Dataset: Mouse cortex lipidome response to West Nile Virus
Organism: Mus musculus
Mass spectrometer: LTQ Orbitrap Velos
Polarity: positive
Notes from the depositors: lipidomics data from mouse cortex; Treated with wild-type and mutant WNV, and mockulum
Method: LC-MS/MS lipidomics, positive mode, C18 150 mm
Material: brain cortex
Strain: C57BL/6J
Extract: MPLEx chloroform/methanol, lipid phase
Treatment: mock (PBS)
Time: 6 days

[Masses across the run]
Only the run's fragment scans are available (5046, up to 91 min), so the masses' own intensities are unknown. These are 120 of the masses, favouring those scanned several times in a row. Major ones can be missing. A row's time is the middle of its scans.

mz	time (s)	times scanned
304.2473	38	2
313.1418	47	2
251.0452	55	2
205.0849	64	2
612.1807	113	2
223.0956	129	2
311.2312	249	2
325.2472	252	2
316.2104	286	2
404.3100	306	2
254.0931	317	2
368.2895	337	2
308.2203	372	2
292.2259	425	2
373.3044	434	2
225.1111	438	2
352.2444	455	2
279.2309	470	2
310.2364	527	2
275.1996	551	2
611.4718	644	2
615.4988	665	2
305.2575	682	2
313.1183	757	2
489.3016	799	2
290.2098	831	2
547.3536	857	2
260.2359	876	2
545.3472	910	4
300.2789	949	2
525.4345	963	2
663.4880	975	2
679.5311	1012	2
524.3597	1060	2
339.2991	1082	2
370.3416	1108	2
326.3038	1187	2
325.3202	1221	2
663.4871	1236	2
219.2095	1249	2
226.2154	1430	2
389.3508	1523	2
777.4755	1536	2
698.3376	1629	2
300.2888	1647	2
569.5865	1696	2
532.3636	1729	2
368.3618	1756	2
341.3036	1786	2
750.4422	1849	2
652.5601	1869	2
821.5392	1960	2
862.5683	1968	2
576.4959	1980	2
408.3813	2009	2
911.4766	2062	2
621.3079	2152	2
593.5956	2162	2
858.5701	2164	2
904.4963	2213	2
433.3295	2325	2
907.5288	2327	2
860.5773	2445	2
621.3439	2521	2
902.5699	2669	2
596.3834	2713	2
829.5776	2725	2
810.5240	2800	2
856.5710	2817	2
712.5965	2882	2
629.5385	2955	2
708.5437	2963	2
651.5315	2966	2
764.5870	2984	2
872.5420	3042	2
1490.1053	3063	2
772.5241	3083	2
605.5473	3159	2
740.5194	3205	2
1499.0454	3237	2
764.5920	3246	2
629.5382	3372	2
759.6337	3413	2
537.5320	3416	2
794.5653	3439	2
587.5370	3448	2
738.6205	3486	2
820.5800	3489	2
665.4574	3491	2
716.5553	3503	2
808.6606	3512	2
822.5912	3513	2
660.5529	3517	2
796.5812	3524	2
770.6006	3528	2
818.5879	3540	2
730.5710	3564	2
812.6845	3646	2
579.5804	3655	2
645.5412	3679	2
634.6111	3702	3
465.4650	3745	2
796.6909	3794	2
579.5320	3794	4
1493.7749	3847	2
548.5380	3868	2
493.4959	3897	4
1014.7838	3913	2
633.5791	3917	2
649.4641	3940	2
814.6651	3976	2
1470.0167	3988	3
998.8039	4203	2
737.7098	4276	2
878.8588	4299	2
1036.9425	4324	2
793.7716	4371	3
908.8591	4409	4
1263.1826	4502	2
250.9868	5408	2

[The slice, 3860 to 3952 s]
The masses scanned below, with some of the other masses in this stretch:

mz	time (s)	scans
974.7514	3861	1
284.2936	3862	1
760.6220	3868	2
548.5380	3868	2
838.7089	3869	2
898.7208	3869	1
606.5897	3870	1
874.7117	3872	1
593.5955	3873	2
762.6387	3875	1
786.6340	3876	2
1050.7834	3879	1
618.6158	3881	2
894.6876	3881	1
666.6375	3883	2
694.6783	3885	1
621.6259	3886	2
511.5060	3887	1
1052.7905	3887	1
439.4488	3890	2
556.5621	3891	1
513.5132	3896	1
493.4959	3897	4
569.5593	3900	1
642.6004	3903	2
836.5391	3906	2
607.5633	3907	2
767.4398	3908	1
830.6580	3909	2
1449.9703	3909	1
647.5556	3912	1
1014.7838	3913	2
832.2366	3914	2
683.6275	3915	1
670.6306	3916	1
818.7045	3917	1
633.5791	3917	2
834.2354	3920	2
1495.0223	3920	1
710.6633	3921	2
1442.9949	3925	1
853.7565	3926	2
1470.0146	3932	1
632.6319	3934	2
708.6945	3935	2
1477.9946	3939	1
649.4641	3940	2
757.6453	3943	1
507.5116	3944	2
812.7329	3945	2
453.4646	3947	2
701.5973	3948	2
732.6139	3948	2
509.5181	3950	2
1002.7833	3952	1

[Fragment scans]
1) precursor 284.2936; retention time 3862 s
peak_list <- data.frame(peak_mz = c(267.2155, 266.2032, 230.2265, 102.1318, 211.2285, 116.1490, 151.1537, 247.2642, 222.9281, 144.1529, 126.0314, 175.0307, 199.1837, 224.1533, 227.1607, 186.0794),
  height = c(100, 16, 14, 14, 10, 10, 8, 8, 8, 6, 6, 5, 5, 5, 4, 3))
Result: Ion formula probably C18H38NO+.

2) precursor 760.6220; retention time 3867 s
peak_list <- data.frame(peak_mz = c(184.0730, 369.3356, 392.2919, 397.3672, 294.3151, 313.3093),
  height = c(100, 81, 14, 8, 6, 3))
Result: Level 3: PC O-35:1 | C43H86NO7P | [M+H]+.
Fragment ions: 397.3672 = C25H49O3+; 392.2919 = C20H43NO4P+; 369.3356 = C23H45O3+; 294.3151 = C20H40N+; 184.0730 = C5H15NO4P+

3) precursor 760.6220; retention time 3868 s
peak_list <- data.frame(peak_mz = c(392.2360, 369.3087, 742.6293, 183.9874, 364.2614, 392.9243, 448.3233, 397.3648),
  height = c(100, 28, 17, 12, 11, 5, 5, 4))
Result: The ion is C43H87NO7P+. This scan alone may not settle the call.

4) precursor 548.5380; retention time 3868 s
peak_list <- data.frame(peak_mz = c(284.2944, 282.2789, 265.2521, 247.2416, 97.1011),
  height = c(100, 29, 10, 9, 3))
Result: The ion is C36H70NO2+.
Fragment ions: 284.2944 = C18H38NO+; 282.2789 = C18H36NO+; 265.2521 = C18H33O+; 247.2416 = C18H31+

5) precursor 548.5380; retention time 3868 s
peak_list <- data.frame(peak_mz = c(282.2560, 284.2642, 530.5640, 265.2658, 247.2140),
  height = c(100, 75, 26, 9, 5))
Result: Ion formula probably C36H70NO2+. This scan alone may not settle the call. Much of the strong signal is not assigned to this ion.

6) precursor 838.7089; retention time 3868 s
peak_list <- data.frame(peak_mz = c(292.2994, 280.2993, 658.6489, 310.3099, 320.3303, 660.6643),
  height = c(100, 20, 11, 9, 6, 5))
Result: C50H96NO8+; most likely C50H95NO8 as [M+H]+. No structure assigned. Class: Sphingolipids.
Fragment ions: 660.6643 = C44H86NO2+ loss of C6H10O6; 658.6489 = C44H84NO2+ loss of C6H12O6; 320.3303 = C22H42N+; 310.3099 = C20H40NO+; 292.2994 = C20H38N+; 280.2993 = C19H38N+

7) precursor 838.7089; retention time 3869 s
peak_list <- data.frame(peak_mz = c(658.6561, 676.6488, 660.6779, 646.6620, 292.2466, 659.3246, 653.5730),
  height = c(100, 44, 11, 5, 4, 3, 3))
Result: Ion formula probably C50H96NO8+. This scan alone may not settle the call.

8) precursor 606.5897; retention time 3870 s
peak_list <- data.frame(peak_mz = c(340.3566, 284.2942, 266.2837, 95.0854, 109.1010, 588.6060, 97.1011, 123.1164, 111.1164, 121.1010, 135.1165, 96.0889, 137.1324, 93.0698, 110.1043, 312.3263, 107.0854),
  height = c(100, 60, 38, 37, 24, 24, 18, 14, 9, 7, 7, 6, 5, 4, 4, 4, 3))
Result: Small ions: 135.1165 C10H15+, 123.1164 C9H15+, 121.1010 C9H13+, 111.1164 C8H15+, 109.1010 C8H13+, 97.1011 C7H13+, 95.0854 C7H11+. Ranked ion formulas (unconfirmed): C38H76N3O2+ 0.13. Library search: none.

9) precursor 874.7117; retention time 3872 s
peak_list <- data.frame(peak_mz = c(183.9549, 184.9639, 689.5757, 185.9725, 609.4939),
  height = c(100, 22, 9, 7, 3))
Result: Ion formula probably C50H99NO8P+. What was isolated is the M+2 isotope of that ion.

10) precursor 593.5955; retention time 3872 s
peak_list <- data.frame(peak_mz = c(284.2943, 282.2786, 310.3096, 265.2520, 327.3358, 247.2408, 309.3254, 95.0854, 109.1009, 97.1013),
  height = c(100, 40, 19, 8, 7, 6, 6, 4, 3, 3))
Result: C38H77N2O2+; most likely C38H76N2O2 as [M+H]+. No structure assigned. Class: Fatty Acyls.
Possible structures for C38H76N2O2 [M+H]+ (probability): N-[1-(octadecanoylamino)ethyl]octadecanamide, CCCCCCCCCCCCCCCCCC(=O)NC(C)NC(=O)CCCCCCCCCCCCCCCCC: 0.38; none of these: 0.62
Fragment ions: 327.3358 = C20H43N2O+; 310.3096 = C20H40NO+; 309.3254 = C20H41N2+; 284.2943 = C18H38NO+; 282.2786 = C18H36NO+; 265.2520 = C18H33O+; 247.2408 = C18H31+

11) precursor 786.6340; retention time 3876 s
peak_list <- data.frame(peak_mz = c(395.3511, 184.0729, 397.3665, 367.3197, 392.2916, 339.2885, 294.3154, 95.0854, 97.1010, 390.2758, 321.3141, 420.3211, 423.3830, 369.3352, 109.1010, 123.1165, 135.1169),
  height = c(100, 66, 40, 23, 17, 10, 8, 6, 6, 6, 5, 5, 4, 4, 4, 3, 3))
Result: The ion is C45H89NO7P+. Class: Glycerophospholipids.
Fragment ions: 423.3830 = C27H51O3+; 397.3665 = C25H49O3+; 395.3511 = C25H47O3+; 392.2916 = C20H43NO4P+; 390.2758 = C20H41NO4P+; 369.3352 = C23H45O3+; 367.3197 = C23H43O3+; 339.2885 = C21H39O3+; 321.3141 = C22H41O+; 294.3154 = C20H40N+; 184.0729 = C5H15NO4P+; 109.1010 = C8H13+; 97.1010 = C7H13+; 95.0854 = C7H11+

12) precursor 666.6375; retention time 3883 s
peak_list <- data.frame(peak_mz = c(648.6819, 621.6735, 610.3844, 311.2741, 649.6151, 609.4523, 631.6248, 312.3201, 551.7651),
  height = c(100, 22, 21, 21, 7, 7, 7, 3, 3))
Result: Ion formula probably C42H84NO4+. Much of the strong signal is not assigned to this ion.

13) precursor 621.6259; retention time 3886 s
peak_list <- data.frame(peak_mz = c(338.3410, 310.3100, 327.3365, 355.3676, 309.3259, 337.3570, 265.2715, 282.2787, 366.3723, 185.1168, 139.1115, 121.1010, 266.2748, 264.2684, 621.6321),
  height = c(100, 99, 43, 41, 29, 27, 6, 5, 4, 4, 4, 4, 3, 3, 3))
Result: C40H81N2O2+; most likely C40H80N2O2 as [M+H]+. No structure assigned.
Possible structures for C40H80N2O2 [M+H]+ (probability): CCCCCCCCCCCCCCCCCCCC(=O)NCCNC(=O)CCCCCCCCCCCCCCCCC (in silico): 0.21; none of these: 0.79
Fragment ions: 621.6321 = C40H81N2O2+ (precursor); 366.3723 = C24H48NO+; 355.3676 = C22H47N2O+; 338.3410 = C22H44NO+; 337.3570 = C22H45N2+; 327.3365 = C20H43N2O+; 310.3100 = C20H40NO+; 309.3259 = C20H41N2+; 282.2787 = C18H36NO+; 139.1115 = C9H15O+; 121.1010 = C9H13+

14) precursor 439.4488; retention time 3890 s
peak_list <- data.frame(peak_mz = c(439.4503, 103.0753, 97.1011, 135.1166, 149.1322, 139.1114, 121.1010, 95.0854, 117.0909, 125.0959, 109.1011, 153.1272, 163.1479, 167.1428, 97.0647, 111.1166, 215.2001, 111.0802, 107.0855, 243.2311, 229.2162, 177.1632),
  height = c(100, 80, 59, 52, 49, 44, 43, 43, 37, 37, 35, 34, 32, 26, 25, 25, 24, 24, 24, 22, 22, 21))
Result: The ion is C29H59O2+. Class: Fatty Acyls.
Fragment ions: 439.4503 = C29H59O2+ (precursor); 243.2311 = C15H31O2+ loss of C14H28; 229.2162 = C14H29O2+; 215.2001 = C13H27O2+; 177.1632 = C13H21+; 167.1428 = C11H19O+; 163.1479 = C12H19+; 153.1272 = C10H17O+; 149.1322 = C11H17+; 139.1114 = C9H15O+; 135.1166 = C10H15+; 125.0959 = C8H13O+; 121.1010 = C9H13+; 117.0909 = C6H13O2+; 111.1166 = C8H15+; 111.0802 = C7H11O+; 109.1011 = C8H13+; 107.0855 = C8H11+; 103.0753 = C5H11O2+; 97.1011 = C7H13+; 97.0647 = C6H9O+; 95.0854 = C7H11+

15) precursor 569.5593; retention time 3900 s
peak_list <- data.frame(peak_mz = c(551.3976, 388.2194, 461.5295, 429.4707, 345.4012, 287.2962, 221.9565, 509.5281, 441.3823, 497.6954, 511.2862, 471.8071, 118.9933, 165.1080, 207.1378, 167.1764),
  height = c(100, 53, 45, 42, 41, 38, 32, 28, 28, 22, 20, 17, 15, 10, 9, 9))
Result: Ion formula probably C35H73N2O3+. This ion alone may not settle the call.

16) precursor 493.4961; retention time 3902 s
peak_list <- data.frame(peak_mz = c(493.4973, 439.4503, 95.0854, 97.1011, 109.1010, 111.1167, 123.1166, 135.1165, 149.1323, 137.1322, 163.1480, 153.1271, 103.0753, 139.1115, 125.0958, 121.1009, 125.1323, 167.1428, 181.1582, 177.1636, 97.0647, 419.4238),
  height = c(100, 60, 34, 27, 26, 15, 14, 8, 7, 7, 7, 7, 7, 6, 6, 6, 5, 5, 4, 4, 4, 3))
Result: The ion is best explained as C33H65O2+.
Fragment ions: 493.4973 = C33H65O2+ (precursor); 439.4503 = C29H59O2+ loss of C4H6; 419.4238 = C29H55O+ loss of C4H10O; 181.1582 = C12H21O+; 177.1636 = C13H21+; 167.1428 = C11H19O+; 163.1480 = C12H19+; 153.1271 = C10H17O+; 149.1323 = C11H17+; 139.1115 = C9H15O+; 137.1322 = C10H17+; 135.1165 = C10H15+; 125.1323 = C9H17+; 125.0958 = C8H13O+; 123.1166 = C9H15+; 121.1009 = C9H13+; 111.1167 = C8H15+; 109.1010 = C8H13+; 103.0753 = C5H11O2+; 97.1011 = C7H13+; 97.0647 = C6H9O+; 95.0854 = C7H11+

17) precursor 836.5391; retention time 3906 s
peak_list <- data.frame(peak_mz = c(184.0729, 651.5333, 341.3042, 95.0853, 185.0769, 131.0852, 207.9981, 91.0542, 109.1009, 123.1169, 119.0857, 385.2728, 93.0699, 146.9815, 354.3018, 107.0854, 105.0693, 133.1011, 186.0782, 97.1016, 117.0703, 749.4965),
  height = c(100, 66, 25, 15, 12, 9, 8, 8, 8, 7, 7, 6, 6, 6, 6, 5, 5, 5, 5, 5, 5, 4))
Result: Lipid PS 40:6 (C46H78NO10P, [M+H]+); chains and positions are not fixed.
Fragment ions: 385.2728 = C25H37O3+; 341.3042 = C21H41O3+; 184.0729 = C5H15NO4P+; 133.1011 = C10H13+; 131.0852 = C10H11+; 123.1169 = C9H15+; 119.0857 = C9H11+; 117.0703 = C9H9+; 109.1009 = C8H13+; 107.0854 = C8H11+; 105.0693 = C8H9+; 97.1016 = C7H13+; 95.0853 = C7H11+; 93.0699 = C7H9+; 91.0542 = C7H7+

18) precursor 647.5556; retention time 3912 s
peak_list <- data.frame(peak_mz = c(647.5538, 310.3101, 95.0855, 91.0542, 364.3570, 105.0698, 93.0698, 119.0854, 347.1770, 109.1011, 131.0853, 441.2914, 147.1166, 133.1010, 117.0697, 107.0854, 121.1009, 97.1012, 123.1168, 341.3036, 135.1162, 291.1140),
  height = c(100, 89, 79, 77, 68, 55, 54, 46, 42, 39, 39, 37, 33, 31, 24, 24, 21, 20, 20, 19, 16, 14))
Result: Small ions: 147.1166 C11H15+, 135.1162 C10H15+, 133.1010 C10H13+, 131.0853 C10H11+, 123.1168 C9H15+, 121.1009 C9H13+, 119.0854 C9H11+, 117.0697 C9H9+, 109.1011 C8H13+, 107.0854 C8H11+, 105.0698 C8H9+, 97.1012 C7H13+, 95.0855 C7H11+, 93.0698 C7H9+, 91.0542 C7H7+. No confident formula. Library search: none.

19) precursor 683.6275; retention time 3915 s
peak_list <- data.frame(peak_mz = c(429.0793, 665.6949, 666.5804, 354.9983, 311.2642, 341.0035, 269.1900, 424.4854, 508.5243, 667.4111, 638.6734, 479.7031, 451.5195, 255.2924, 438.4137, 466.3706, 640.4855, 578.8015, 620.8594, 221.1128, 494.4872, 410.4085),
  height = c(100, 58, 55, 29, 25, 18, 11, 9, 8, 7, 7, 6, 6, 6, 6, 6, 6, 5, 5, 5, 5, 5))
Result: Ion formula probably C41H83N2O5+. This ion alone may not settle the call. Much of the strong signal is not assigned to this ion.

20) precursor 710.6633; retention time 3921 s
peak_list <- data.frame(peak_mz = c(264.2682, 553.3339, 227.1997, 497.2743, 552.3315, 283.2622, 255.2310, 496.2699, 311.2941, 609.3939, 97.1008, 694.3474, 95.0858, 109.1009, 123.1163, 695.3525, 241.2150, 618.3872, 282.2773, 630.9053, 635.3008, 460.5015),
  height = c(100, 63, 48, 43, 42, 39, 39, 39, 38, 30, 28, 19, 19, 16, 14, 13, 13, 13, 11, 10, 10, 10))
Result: Ion formula probably C44H88NO5+.
Fragment ions: 311.2941 = C20H39O2+; 283.2622 = C18H35O2+; 264.2682 = C18H34N+; 255.2310 = C16H31O2+; 241.2150 = C15H29O2+; 227.1997 = C14H27O2+; 123.1163 = C9H15+; 109.1009 = C8H13+; 97.1008 = C7H13+; 95.0858 = C7H11+

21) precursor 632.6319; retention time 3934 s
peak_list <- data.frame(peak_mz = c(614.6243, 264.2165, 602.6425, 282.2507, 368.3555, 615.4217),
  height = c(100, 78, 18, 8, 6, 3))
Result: Ion formula probably C42H82NO2+.
Possible structures for C42H81NO2 [M+H]+ (probability): N-[(E,2S,3R)-3-hydroxyoctadec-4-en-2-yl]tetracos-15-enamide, CCCCCCCCC=CCCCCCCCCCCCCCC(=O)NC(C)C(O)C=CCCCCCCCCCCCCC: 0.10; none of these: 0.90
Fragment ions: 614.6243 = C42H80NO+ loss of H2O

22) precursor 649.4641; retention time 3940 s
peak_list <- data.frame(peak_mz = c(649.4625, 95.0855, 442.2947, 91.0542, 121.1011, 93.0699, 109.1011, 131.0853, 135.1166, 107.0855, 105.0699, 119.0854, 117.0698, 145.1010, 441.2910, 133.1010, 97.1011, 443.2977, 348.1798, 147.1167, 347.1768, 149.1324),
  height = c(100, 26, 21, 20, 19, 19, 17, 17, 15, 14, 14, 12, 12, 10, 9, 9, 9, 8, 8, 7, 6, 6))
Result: Small ions: 149.1324 C11H17+, 147.1167 C11H15+, 145.1010 C11H13+, 135.1166 C10H15+, 133.1010 C10H13+, 131.0853 C10H11+, 121.1011 C9H13+, 119.0854 C9H11+, 117.0698 C9H9+, 109.1011 C8H13+, 107.0855 C8H11+, 105.0699 C8H9+, 97.1011 C7H13+, 95.0855 C7H11+, 93.0699 C7H9+, 91.0542 C7H7+. No confident formula. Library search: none.

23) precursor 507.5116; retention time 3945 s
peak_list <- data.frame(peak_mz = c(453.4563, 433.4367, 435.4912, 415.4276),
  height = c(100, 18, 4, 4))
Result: Ion formula probably C34H67O2+. This scan alone may not settle the call. Much of the strong signal is not assigned to this ion.

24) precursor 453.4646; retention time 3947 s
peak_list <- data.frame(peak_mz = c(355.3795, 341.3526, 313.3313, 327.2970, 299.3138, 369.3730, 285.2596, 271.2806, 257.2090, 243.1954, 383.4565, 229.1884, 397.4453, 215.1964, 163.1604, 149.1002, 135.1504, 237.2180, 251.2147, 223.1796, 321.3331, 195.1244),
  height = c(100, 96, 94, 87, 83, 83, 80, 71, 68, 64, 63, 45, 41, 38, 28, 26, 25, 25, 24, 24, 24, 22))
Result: Ion formula probably C30H61O2+. Much of the strong signal is not assigned to this ion.

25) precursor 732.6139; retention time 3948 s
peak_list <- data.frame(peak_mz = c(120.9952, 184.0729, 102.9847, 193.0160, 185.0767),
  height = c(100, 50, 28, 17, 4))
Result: Ranked ion formulas (unconfirmed): C42H86NO6S+ 0.11. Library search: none.

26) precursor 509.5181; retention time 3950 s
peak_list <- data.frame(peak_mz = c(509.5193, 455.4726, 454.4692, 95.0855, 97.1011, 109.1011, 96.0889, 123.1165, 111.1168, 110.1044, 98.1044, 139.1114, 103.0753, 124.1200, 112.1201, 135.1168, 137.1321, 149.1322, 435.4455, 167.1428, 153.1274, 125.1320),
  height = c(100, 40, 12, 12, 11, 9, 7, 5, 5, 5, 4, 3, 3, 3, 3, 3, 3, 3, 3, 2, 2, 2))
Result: Small ions: 167.1428 C11H19O+, 153.1274 C10H17O+, 149.1322 C11H17+, 139.1114 C9H15O+, 137.1321 C10H17+, 135.1168 C10H15+, 125.1320 C9H17+, 123.1165 C9H15+, 111.1168 C8H15+, 109.1011 C8H13+, 103.0753 C5H11O2+, 97.1011 C7H13+, 95.0855 C7H11+. No confident formula. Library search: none.

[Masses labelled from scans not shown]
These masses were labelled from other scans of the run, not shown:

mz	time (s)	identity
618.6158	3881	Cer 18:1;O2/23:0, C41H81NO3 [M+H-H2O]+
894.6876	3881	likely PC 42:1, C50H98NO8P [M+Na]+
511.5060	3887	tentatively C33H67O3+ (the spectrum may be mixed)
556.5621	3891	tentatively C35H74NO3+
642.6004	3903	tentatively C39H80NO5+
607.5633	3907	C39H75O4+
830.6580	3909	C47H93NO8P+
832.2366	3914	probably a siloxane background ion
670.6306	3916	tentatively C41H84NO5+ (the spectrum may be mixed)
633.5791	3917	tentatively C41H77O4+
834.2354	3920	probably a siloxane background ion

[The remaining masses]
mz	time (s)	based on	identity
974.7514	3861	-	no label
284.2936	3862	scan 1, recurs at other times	tentatively C18H38NO+ (perhaps background, or a peak's tail)
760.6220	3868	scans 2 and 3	PC O-35:1, C43H86NO7P [M+H]+
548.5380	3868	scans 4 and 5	C36H70NO2+
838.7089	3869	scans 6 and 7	probably C50H95NO8 [M+H]+
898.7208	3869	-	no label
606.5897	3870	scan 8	no label
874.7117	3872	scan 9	perhaps an isotope peak of C50H99NO8P+
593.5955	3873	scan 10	probably C38H76N2O2 [M+H]+
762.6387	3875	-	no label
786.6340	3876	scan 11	C45H89NO7P+
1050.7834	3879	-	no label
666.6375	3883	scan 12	tentatively C42H84NO4+ (the spectrum may be mixed)
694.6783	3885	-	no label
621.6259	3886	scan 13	probably C40H80N2O2 [M+H]+
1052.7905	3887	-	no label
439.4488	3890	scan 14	C29H59O2+
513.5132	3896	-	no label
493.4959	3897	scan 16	C33H65O2+
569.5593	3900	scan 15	tentatively C35H73N2O3+
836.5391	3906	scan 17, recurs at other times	PS 40:6, C46H78NO10P [M+H]+ (perhaps background, or a peak's tail)
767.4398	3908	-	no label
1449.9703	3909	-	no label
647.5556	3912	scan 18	no label
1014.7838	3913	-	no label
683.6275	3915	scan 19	tentatively C41H83N2O5+ (the spectrum may be mixed)
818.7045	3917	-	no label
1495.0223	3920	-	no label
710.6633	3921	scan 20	tentatively C44H88NO5+
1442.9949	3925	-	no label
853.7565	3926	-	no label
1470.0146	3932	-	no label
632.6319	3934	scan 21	tentatively C42H82NO2+
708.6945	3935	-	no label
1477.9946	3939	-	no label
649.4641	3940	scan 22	no label
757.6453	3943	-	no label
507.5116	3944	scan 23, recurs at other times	tentatively C34H67O2+ (the spectrum may be mixed) (perhaps background, or a peak's tail)
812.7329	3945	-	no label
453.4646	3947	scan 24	tentatively C30H61O2+ (the spectrum may be mixed)
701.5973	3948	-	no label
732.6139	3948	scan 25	no label
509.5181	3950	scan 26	no label
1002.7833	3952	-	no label